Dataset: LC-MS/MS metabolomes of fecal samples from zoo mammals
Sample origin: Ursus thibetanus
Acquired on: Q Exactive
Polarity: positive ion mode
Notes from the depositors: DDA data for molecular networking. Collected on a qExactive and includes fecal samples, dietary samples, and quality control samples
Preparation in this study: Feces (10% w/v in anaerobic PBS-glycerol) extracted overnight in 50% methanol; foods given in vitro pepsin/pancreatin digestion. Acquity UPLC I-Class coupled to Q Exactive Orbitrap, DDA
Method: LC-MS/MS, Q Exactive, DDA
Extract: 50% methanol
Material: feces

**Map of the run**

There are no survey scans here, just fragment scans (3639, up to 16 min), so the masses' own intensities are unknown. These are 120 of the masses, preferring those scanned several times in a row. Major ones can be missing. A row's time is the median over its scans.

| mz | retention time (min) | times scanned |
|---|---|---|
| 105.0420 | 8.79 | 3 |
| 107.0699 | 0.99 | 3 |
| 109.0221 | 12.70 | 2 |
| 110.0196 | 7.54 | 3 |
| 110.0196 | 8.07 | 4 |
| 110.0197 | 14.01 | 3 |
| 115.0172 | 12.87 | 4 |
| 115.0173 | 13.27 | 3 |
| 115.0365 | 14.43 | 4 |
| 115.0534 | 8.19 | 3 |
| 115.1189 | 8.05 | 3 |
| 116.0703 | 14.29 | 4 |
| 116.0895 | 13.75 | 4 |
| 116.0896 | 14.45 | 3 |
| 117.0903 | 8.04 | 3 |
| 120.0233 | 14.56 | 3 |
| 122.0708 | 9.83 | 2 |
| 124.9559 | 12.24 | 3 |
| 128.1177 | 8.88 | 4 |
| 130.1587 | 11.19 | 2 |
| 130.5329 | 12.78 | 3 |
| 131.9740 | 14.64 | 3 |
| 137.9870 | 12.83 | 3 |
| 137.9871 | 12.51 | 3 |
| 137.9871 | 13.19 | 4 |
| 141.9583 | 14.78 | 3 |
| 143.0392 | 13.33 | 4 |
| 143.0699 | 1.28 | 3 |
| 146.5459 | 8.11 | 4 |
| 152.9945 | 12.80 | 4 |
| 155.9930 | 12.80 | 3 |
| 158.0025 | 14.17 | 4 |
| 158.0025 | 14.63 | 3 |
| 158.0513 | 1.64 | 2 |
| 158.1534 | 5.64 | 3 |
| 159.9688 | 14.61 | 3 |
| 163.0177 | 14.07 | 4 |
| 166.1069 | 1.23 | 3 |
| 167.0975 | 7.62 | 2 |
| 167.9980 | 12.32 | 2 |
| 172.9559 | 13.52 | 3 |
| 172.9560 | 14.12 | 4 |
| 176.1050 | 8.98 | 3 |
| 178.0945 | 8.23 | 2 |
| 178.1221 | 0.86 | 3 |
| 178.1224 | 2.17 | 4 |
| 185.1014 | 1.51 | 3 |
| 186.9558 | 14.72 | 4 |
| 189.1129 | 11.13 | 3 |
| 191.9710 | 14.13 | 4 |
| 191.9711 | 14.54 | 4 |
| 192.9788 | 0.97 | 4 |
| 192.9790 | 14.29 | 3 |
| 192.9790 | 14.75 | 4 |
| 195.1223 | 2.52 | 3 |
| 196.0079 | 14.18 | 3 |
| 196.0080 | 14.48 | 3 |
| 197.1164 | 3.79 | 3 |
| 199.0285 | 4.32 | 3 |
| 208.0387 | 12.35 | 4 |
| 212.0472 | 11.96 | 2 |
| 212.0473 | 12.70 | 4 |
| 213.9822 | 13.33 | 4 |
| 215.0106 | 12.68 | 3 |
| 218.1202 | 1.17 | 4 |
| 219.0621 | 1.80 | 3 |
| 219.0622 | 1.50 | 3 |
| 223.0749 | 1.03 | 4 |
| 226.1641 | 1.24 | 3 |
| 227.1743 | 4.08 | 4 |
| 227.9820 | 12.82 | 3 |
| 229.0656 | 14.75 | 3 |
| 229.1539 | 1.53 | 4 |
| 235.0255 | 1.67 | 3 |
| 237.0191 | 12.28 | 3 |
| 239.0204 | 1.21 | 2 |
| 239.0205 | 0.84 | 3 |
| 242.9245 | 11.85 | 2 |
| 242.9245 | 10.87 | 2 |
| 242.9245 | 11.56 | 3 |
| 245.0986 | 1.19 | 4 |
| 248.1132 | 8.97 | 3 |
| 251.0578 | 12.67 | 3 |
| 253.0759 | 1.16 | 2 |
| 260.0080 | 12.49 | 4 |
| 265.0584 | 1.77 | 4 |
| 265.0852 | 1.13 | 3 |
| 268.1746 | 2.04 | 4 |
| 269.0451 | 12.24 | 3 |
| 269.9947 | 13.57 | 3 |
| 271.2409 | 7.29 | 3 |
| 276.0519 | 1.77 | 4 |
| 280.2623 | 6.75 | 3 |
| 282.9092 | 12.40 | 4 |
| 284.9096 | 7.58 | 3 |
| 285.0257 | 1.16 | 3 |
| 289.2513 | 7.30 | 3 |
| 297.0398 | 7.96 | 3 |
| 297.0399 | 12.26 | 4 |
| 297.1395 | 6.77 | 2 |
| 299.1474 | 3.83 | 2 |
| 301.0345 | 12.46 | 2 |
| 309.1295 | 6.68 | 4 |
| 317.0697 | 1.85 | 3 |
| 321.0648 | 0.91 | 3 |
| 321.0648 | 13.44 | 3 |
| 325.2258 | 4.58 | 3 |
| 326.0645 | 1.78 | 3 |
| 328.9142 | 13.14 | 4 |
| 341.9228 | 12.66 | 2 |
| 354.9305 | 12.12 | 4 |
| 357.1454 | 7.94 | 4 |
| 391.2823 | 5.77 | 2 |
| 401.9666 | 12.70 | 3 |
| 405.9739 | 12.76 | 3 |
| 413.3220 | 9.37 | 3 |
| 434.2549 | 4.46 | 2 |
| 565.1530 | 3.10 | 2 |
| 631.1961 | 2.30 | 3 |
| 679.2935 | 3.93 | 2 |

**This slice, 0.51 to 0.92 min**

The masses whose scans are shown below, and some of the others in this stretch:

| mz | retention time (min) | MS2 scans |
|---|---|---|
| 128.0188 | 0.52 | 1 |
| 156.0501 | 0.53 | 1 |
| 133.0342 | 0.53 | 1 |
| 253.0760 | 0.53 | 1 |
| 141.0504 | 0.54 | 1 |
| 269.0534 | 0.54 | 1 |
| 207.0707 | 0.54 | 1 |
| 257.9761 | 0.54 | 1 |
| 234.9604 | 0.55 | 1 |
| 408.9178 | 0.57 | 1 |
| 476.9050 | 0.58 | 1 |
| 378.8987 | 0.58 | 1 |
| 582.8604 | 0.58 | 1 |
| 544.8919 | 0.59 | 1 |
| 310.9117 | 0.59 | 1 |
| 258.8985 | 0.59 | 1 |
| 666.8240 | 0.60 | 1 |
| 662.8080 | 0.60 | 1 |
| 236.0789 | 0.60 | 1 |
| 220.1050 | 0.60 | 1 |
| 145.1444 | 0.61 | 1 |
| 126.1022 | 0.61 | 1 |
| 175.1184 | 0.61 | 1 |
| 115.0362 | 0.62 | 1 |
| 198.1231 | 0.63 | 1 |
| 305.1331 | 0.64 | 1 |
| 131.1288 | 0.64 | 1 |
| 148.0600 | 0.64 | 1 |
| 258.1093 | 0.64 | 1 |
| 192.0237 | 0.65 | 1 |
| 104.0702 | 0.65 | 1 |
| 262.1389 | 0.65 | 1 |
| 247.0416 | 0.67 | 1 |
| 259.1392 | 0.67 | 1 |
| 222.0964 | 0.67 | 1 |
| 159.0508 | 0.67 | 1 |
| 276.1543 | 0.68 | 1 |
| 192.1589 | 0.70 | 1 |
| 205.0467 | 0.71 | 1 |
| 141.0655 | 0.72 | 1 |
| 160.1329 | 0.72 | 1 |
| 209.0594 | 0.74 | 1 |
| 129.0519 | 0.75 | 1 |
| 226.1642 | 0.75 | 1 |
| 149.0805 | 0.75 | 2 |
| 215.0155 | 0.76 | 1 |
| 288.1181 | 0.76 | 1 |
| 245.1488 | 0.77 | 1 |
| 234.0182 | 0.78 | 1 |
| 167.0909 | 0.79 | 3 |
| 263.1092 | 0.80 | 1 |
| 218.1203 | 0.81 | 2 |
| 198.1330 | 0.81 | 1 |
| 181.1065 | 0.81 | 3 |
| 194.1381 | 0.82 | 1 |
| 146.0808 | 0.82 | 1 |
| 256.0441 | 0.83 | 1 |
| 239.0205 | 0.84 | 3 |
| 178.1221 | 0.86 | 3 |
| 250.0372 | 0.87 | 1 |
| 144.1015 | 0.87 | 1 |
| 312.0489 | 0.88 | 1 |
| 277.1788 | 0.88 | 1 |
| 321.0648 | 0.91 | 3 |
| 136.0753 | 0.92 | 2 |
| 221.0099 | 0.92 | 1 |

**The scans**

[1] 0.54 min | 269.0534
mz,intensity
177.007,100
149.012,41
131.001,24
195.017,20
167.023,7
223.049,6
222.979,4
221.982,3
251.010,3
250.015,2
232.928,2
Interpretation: Likely metal adduct ion.

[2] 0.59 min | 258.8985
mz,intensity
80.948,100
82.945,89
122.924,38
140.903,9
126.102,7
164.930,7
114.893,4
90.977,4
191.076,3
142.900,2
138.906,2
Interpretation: Likely inorganic or metal-containing ion.

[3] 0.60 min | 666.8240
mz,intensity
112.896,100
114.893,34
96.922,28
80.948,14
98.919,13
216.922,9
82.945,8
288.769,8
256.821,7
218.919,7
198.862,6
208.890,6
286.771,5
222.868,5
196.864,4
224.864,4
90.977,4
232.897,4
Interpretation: Likely inorganic or metal-containing ion.

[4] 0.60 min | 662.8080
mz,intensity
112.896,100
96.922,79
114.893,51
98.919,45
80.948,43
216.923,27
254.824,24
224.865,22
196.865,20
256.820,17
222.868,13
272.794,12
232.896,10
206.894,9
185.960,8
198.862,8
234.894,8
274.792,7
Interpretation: Likely inorganic or metal-containing ion.

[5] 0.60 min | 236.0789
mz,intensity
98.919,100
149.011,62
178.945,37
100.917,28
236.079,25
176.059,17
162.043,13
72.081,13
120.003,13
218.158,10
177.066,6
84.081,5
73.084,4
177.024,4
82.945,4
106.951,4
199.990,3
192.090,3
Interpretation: Precursor loses C2H4O2 to 176.059. Fragments with one fitting formula: 84.081 C5H10N+, 72.081 C4H10N+. No formula scored well. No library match.

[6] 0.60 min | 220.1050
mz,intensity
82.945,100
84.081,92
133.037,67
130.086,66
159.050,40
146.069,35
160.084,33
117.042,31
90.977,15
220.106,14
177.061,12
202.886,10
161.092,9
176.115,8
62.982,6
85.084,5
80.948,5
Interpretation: Ion formula probably C9H15N3NaO2+. This spectrum alone may not be enough to confirm it.
Peak assignments: 220.106: C9H15N3NaO2+ (precursor); 176.115: C8H15N3Na+ (CO2 lost); 160.084: C7H11N3Na+ (C2H4O2 lost); 146.069: C6H9N3Na+ (C3H6O2 lost); 133.037: C5H6N2NaO+ (C4H9NO lost); 130.086: C6H12NO2+ (C3H3N2Na lost); 117.042: C5H6N2Na+; 84.081: C5H10N+
Chance of each structure for C9H15N3O2 [M+Na]+: 0.25 Hercynine, C[N+](C)(C)C(Cc1cnc[nH]1)C(=O)[O-]; 0.08 2-[ethyl(methyl)amino]-3-(1H-imidazol-5-yl)propanoic acid, CCN(C)C(Cc1cnc[nH]1)C(=O)O; 0.67 other

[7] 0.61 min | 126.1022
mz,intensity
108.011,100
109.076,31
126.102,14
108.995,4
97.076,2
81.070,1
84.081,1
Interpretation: The ion is C6H12N3+. A better scan would help confirm this.

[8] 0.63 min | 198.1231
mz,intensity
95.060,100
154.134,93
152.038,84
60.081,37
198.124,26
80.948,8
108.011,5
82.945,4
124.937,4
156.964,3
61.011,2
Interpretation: Precursor loses CO2 to 154.134. Fragments with one fitting formula: 154.134 C8H16N3+, 95.060 C5H7N2+, 60.081 C3H10N+. No formula scored well. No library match.

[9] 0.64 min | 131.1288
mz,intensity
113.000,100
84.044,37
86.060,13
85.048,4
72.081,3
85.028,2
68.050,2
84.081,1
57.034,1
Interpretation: C5H15N4+; most likely C5H14N4 as [M+H]+. No structure assigned. Much of the strong signal is not assigned to this ion.

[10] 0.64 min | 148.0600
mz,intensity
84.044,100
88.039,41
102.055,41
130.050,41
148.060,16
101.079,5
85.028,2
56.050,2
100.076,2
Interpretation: glutamic acid, C5H9NO4, [M+H]+, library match (level 2). SMILES NC(CCC(=O)O)C(=O)O. Belongs to Carboxylic acids and derivatives.
Peak assignments: 148.060: C5H10NO4+ (precursor); 130.050: C5H8NO3+ (H2O lost); 102.055: C4H8NO2+ (CH2O2 lost); 85.028: C4H5O2+ (CH5NO2 lost); 84.044: C4H6NO+ (CH2O2 + H2O lost); 56.050: C3H6N+ (C2H4O4 lost)

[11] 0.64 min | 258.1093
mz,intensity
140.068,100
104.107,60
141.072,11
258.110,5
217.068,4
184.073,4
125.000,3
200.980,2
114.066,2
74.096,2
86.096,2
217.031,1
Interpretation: The ion is C8H21NO6P+. Much of the strong signal is not assigned to this ion.

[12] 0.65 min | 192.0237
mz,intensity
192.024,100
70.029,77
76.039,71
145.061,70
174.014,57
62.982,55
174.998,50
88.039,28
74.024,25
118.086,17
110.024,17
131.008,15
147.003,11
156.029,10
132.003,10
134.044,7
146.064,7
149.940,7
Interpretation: Elutes with scan 10, and together they fit one molecule, C5H9NO4, as [M+H]+ there and [M+2Na-H]+ here. From this scan alone: Precursor loses NH3 to 174.998, H2O to 174.014, CH3NO to 147.003, C5H7NO3 to 62.982. No formula scored well. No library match.

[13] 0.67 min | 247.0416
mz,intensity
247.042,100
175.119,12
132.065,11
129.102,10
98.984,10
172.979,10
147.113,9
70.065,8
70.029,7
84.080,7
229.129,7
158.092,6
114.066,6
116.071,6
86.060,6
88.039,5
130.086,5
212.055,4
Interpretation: No formula scored well. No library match.

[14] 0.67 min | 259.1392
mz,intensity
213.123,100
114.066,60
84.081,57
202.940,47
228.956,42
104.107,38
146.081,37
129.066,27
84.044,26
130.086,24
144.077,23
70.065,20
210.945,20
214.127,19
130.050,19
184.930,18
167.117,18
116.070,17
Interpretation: C10H19N4O4+; most likely C10H18N4O4 as [M+H]+. No structure assigned. Likely class: Carboxylic acids and derivatives.
Peak assignments: 167.117: C9H15N2O+ (CH4N2O3 lost); 146.081: C6H12NO3+; 144.077: C5H10N3O2+; 130.086: C6H12NO2+; 130.050: C5H8NO3+; 129.066: C5H9N2O2+; 114.066: C4H8N3O+; 104.107: C5H14NO+; 84.081: C5H10N+; 84.044: C4H6NO+; 70.065: C4H8N+

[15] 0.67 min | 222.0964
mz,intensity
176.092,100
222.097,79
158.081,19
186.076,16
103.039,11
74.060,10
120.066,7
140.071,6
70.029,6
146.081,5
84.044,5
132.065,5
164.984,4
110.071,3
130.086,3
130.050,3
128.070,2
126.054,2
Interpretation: [M+H]+ of C8H15NO6; best candidate, uncertain: avenic acid B, O=C(O)C(O)CCNC(CCO)C(=O)O. Likely class: Carboxylic acids and derivatives.
Peak assignments: 222.097: C8H16NO6+ (precursor); 186.076: C8H12NO4+ (2 H2O lost); 176.092: C7H14NO4+ (CH2O2 lost); 158.081: C7H12NO3+ (CH2O2 + H2O lost); 146.081: C6H12NO3+ (C2H4O3 lost); 140.071: C7H10NO2+; 132.065: C5H10NO3+ (C3H6O3 lost); 120.066: C4H10NO3+; 103.039: C4H7O3+; 84.044: C4H6NO+; 74.060: C3H8NO+; 70.029: C3H4NO+
Chance of each structure for C8H15NO6 [M+H]+: 0.52 avenic acid B, O=C(O)C(O)CCNC(CCO)C(=O)O; 0.48 other

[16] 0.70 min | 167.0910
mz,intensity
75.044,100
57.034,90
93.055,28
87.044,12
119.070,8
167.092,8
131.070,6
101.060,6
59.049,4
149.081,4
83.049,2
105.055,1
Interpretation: Likely Diglycerol, OCC(O)COCC(O)CO (C6H14O5, [M+H]+). Likely class: Glycerolipids.
Peak assignments: 167.092: C6H15O5+ (precursor); 149.081: C6H13O4+ (H2O lost); 131.070: C6H11O3+ (2 H2O lost); 119.070: C5H11O3+ (CH4O2 lost); 101.060: C5H9O2+; 93.055: C3H9O3+ (C3H6O2 lost); 87.044: C4H7O2+; 75.044: C3H7O2+ (C3H8O3 lost); 59.049: C3H7O+; 57.034: C3H5O+
Chance of each structure for C6H14O5 [M+H]+: 0.74 Diglycerol, OCC(O)COCC(O)CO; 0.26 other

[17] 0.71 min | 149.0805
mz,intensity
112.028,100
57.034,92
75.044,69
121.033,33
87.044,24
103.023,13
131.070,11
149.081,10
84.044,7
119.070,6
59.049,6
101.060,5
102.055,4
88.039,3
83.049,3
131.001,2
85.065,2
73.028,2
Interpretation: The ion is C6H13O4+.
Peak assignments: 149.081: C6H13O4+ (precursor); 131.070: C6H11O3+ (H2O lost); 119.070: C5H11O3+ (CH2O lost); 101.060: C5H9O2+ (CH4O2 lost); 87.044: C4H7O2+ (C2H6O2 lost); 75.044: C3H7O2+ (C3H6O2 lost); 59.049: C3H7O+ (C3H6O3 lost); 57.034: C3H5O+ (C3H8O3 lost)

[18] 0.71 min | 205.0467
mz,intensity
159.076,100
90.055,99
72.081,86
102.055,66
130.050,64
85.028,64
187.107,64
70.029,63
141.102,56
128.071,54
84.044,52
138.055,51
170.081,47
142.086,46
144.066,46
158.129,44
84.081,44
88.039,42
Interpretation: Fragments with one fitting formula: 138.055 C7H8NO2+, 130.050 C5H8NO3+, 128.071 C6H10NO2+, 102.055 C4H8NO2+, 90.055 C3H8NO2+, 88.039 C3H6NO2+, 85.028 C4H5O2+, 84.044 C4H6NO+, 72.081 C4H10N+, 70.029 C3H4NO+. Commonly read as 84.044 (glutamate or glutamine fragment), though other structures fit. No formula scored well. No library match.

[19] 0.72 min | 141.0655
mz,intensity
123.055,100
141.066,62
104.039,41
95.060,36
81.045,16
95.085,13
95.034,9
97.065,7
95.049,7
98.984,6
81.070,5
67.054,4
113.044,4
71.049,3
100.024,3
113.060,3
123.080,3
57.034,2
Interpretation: [M+H]+ of C6H8N2O2; best candidate, uncertain: imidazole propionate, O=C(O)CCc1c[nH]cn1.
Peak assignments: 141.066: C6H9N2O2+ (precursor); 123.055: C6H7N2O+ (H2O lost); 95.060: C5H7N2+ (CH2O2 lost); 81.045: C4H5N2+ (C2H4O2 lost); 67.054: C5H7+ (CH2N2O2 lost)
Chance of each structure for C6H8N2O2 [M+H]+: 0.60 imidazole propionate, O=C(O)CCc1c[nH]cn1; 0.10 2-(1,2-dihydropyrazin-2-yl)acetic acid, O=C(O)CC1C=NC=CN1; 0.05 2-(1,2-dihydropyrimidin-2-yl)acetic acid, O=C(O)CC1N=CC=CN1; 0.25 other

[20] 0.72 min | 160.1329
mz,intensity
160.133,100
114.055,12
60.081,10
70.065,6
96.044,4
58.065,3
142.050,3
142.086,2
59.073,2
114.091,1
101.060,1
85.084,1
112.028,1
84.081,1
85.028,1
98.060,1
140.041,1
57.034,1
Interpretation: The ion is C8H18NO2+.
Peak assignments: 160.133: C8H18NO2+ (precursor); 114.091: C6H12NO+ (C2H6O lost); 101.060: C5H9O2+ (C3H9N lost); 98.060: C5H8NO+; 85.028: C4H5O2+; 84.081: C5H10N+ (C3H8O2 lost); 70.065: C4H8N+ (C4H10O2 lost); 60.081: C3H10N+; 58.065: C3H8N+; 57.034: C3H5O+

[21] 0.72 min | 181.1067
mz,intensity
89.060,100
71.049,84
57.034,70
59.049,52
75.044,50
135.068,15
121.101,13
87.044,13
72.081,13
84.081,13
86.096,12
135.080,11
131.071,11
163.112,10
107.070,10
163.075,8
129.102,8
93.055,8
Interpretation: Fragments with one fitting formula: 129.102 C6H13N2O+, 107.070 C4H11O3+, 93.055 C3H9O3+, 89.060 C4H9O2+, 86.096 C5H12N+, 84.081 C5H10N+, 75.044 C3H7O2+, 72.081 C4H10N+, 59.049 C3H7O+. Commonly read as 89.060 (polyethylene glycol unit), though other structures fit. No formula scored well. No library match.

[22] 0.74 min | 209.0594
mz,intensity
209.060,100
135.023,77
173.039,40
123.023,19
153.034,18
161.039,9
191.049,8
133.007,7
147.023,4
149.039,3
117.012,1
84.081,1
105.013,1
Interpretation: Reads as calcium adduct ion (CaC8H13N2O2+). A better scan would help confirm this.

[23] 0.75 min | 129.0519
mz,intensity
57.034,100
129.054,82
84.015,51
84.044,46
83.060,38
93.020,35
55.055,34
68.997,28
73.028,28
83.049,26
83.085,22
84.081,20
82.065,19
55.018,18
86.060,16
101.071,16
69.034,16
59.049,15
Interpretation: Fragments with one fitting formula: 84.044 C4H6NO+, 83.060 C4H7N2+, 73.028 C3H5O2+, 59.049 C3H7O+, 57.034 C3H5O+, 55.018 C3H3O+. Commonly read as 84.044 (glutamate or glutamine fragment), though other structures fit. No formula scored well. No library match.

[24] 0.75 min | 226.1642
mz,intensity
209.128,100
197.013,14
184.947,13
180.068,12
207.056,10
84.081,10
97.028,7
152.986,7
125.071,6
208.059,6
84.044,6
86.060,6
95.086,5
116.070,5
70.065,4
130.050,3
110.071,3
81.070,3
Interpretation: Fragments with one fitting formula: 95.086 C7H11+, 84.081 C5H10N+. No formula scored well. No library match.

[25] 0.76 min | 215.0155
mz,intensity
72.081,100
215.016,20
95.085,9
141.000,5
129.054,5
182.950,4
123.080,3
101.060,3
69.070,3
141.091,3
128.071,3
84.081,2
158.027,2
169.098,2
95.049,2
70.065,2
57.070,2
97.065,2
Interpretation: The ion is C6H8NaO7+. Another ion of the same compound would help confirm this. Much of the strong signal is not assigned to this ion.

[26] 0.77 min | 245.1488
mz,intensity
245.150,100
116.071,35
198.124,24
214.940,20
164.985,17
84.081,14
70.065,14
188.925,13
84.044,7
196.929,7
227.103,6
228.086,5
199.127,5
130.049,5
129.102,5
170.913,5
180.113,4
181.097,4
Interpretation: Ion formula probably C11H21N2O4+. A better scan would help confirm this.

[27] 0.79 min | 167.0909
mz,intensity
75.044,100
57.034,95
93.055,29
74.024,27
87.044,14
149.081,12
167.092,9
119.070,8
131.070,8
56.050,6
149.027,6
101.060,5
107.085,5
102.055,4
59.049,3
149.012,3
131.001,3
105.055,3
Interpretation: Likely Diglycerol, OCC(O)COCC(O)CO (C6H14O5, [M+H]+). Likely class: Glycerolipids.
Peak assignments: 167.092: C6H15O5+ (precursor); 149.081: C6H13O4+ (H2O lost); 131.070: C6H11O3+ (2 H2O lost); 119.070: C5H11O3+ (CH4O2 lost); 101.060: C5H9O2+; 93.055: C3H9O3+ (C3H6O2 lost); 87.044: C4H7O2+; 75.044: C3H7O2+ (C3H8O3 lost); 57.034: C3H5O+
Chance of each structure for C6H14O5 [M+H]+: 0.75 Diglycerol, OCC(O)COCC(O)CO; 0.25 other

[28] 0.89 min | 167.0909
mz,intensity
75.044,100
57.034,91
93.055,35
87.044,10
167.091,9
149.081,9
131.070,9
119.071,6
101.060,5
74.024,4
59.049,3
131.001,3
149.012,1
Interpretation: Likely Diglycerol, OCC(O)COCC(O)CO (C6H14O5, [M+H]+). Likely class: Glycerolipids.
Peak assignments: 167.091: C6H15O5+ (precursor); 149.081: C6H13O4+ (H2O lost); 131.070: C6H11O3+ (2 H2O lost); 119.071: C5H11O3+ (CH4O2 lost); 101.060: C5H9O2+; 93.055: C3H9O3+ (C3H6O2 lost); 87.044: C4H7O2+; 75.044: C3H7O2+ (C3H8O3 lost); 57.034: C3H5O+
Chance of each structure for C6H14O5 [M+H]+: 0.75 Diglycerol, OCC(O)COCC(O)CO; 0.25 other

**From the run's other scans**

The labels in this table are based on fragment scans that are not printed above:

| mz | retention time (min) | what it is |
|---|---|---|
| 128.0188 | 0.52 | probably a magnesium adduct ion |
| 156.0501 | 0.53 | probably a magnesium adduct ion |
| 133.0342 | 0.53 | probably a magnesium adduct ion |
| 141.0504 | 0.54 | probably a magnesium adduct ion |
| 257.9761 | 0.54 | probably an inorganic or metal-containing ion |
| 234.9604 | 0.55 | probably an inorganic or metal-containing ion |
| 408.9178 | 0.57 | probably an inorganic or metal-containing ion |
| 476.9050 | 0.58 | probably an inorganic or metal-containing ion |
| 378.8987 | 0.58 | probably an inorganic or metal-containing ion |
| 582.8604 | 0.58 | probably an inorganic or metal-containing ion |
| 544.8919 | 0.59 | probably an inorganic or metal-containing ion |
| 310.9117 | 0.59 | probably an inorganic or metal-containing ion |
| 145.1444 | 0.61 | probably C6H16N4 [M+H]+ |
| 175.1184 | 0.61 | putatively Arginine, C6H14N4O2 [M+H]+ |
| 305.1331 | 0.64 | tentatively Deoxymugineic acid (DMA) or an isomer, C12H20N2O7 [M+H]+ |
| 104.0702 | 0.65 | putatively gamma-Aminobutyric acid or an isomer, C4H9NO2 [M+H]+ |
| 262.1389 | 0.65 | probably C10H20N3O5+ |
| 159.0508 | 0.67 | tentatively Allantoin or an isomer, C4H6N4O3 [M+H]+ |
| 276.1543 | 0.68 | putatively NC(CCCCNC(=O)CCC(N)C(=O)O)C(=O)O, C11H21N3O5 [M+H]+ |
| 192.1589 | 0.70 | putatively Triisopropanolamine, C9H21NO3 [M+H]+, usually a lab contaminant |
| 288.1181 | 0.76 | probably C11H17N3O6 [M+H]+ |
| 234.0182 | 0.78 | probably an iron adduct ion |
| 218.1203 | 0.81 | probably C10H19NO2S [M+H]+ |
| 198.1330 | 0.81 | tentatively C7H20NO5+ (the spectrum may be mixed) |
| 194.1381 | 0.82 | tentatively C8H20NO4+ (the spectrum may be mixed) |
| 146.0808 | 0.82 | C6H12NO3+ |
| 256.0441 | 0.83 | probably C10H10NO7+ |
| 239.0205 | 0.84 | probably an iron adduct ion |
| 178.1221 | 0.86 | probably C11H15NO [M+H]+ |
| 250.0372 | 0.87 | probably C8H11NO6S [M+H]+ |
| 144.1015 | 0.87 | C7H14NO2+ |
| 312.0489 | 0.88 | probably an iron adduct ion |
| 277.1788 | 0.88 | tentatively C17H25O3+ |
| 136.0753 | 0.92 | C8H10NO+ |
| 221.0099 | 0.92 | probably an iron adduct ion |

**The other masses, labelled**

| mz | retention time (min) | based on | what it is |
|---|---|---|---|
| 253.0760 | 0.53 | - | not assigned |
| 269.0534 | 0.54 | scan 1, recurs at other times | probably a metal adduct ion (perhaps background, or a peak's tail) |
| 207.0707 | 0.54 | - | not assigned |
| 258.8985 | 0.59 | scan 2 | probably an inorganic or metal-containing ion |
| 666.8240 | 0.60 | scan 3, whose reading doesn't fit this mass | not assigned |
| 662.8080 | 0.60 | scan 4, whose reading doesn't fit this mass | not assigned |
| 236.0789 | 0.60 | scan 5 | not assigned |
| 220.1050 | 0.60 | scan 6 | tentatively C9H15N3NaO2+ |
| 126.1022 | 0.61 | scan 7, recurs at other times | probably C6H12N3+ (perhaps background, or a peak's tail) |
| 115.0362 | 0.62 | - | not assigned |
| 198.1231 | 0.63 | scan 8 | not assigned |
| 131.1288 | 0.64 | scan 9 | probably C5H14N4 [M+H]+ (the spectrum may be mixed) |
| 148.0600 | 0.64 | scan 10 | putatively glutamic acid, C5H9NO4 [M+H]+ |
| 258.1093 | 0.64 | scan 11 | probably C8H21NO6P+ (the spectrum may be mixed) |
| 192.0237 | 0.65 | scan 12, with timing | probably [M+2Na-H]+ of the molecule that gives 148.0600 (putatively glutamic acid) |
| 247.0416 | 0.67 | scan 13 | not assigned |
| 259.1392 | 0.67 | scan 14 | probably C10H18N4O4 [M+H]+ |
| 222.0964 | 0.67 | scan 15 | tentatively avenic acid B, C8H15NO6 [M+H]+ |
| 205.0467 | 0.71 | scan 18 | not assigned |
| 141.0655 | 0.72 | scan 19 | tentatively imidazole propionate, C6H8N2O2 [M+H]+ |
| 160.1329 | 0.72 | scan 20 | C8H18NO2+ |
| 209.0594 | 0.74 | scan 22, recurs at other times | probably a calcium adduct ion (perhaps background, or a peak's tail) |
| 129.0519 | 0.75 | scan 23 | not assigned |
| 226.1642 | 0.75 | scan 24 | not assigned |
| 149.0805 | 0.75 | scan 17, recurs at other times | C6H13O4+ (perhaps background, or a peak's tail) |
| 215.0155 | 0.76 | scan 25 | probably C6H8NaO7+ (the spectrum may be mixed) |
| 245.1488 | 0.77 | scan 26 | tentatively C11H21N2O4+ |
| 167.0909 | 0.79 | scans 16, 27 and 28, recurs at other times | likely Diglycerol, C6H14O5 [M+H]+ (perhaps background, or a peak's tail) |
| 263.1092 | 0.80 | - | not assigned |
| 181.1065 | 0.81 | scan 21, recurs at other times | not assigned (perhaps background, or a peak's tail) |
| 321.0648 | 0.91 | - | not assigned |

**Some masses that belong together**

- At 0.64 min, 2 masses probably come from one molecule, putatively glutamic acid (C5H9NO4): 148.0600 [M+H]+ and 192.0237 [M+2Na-H]+.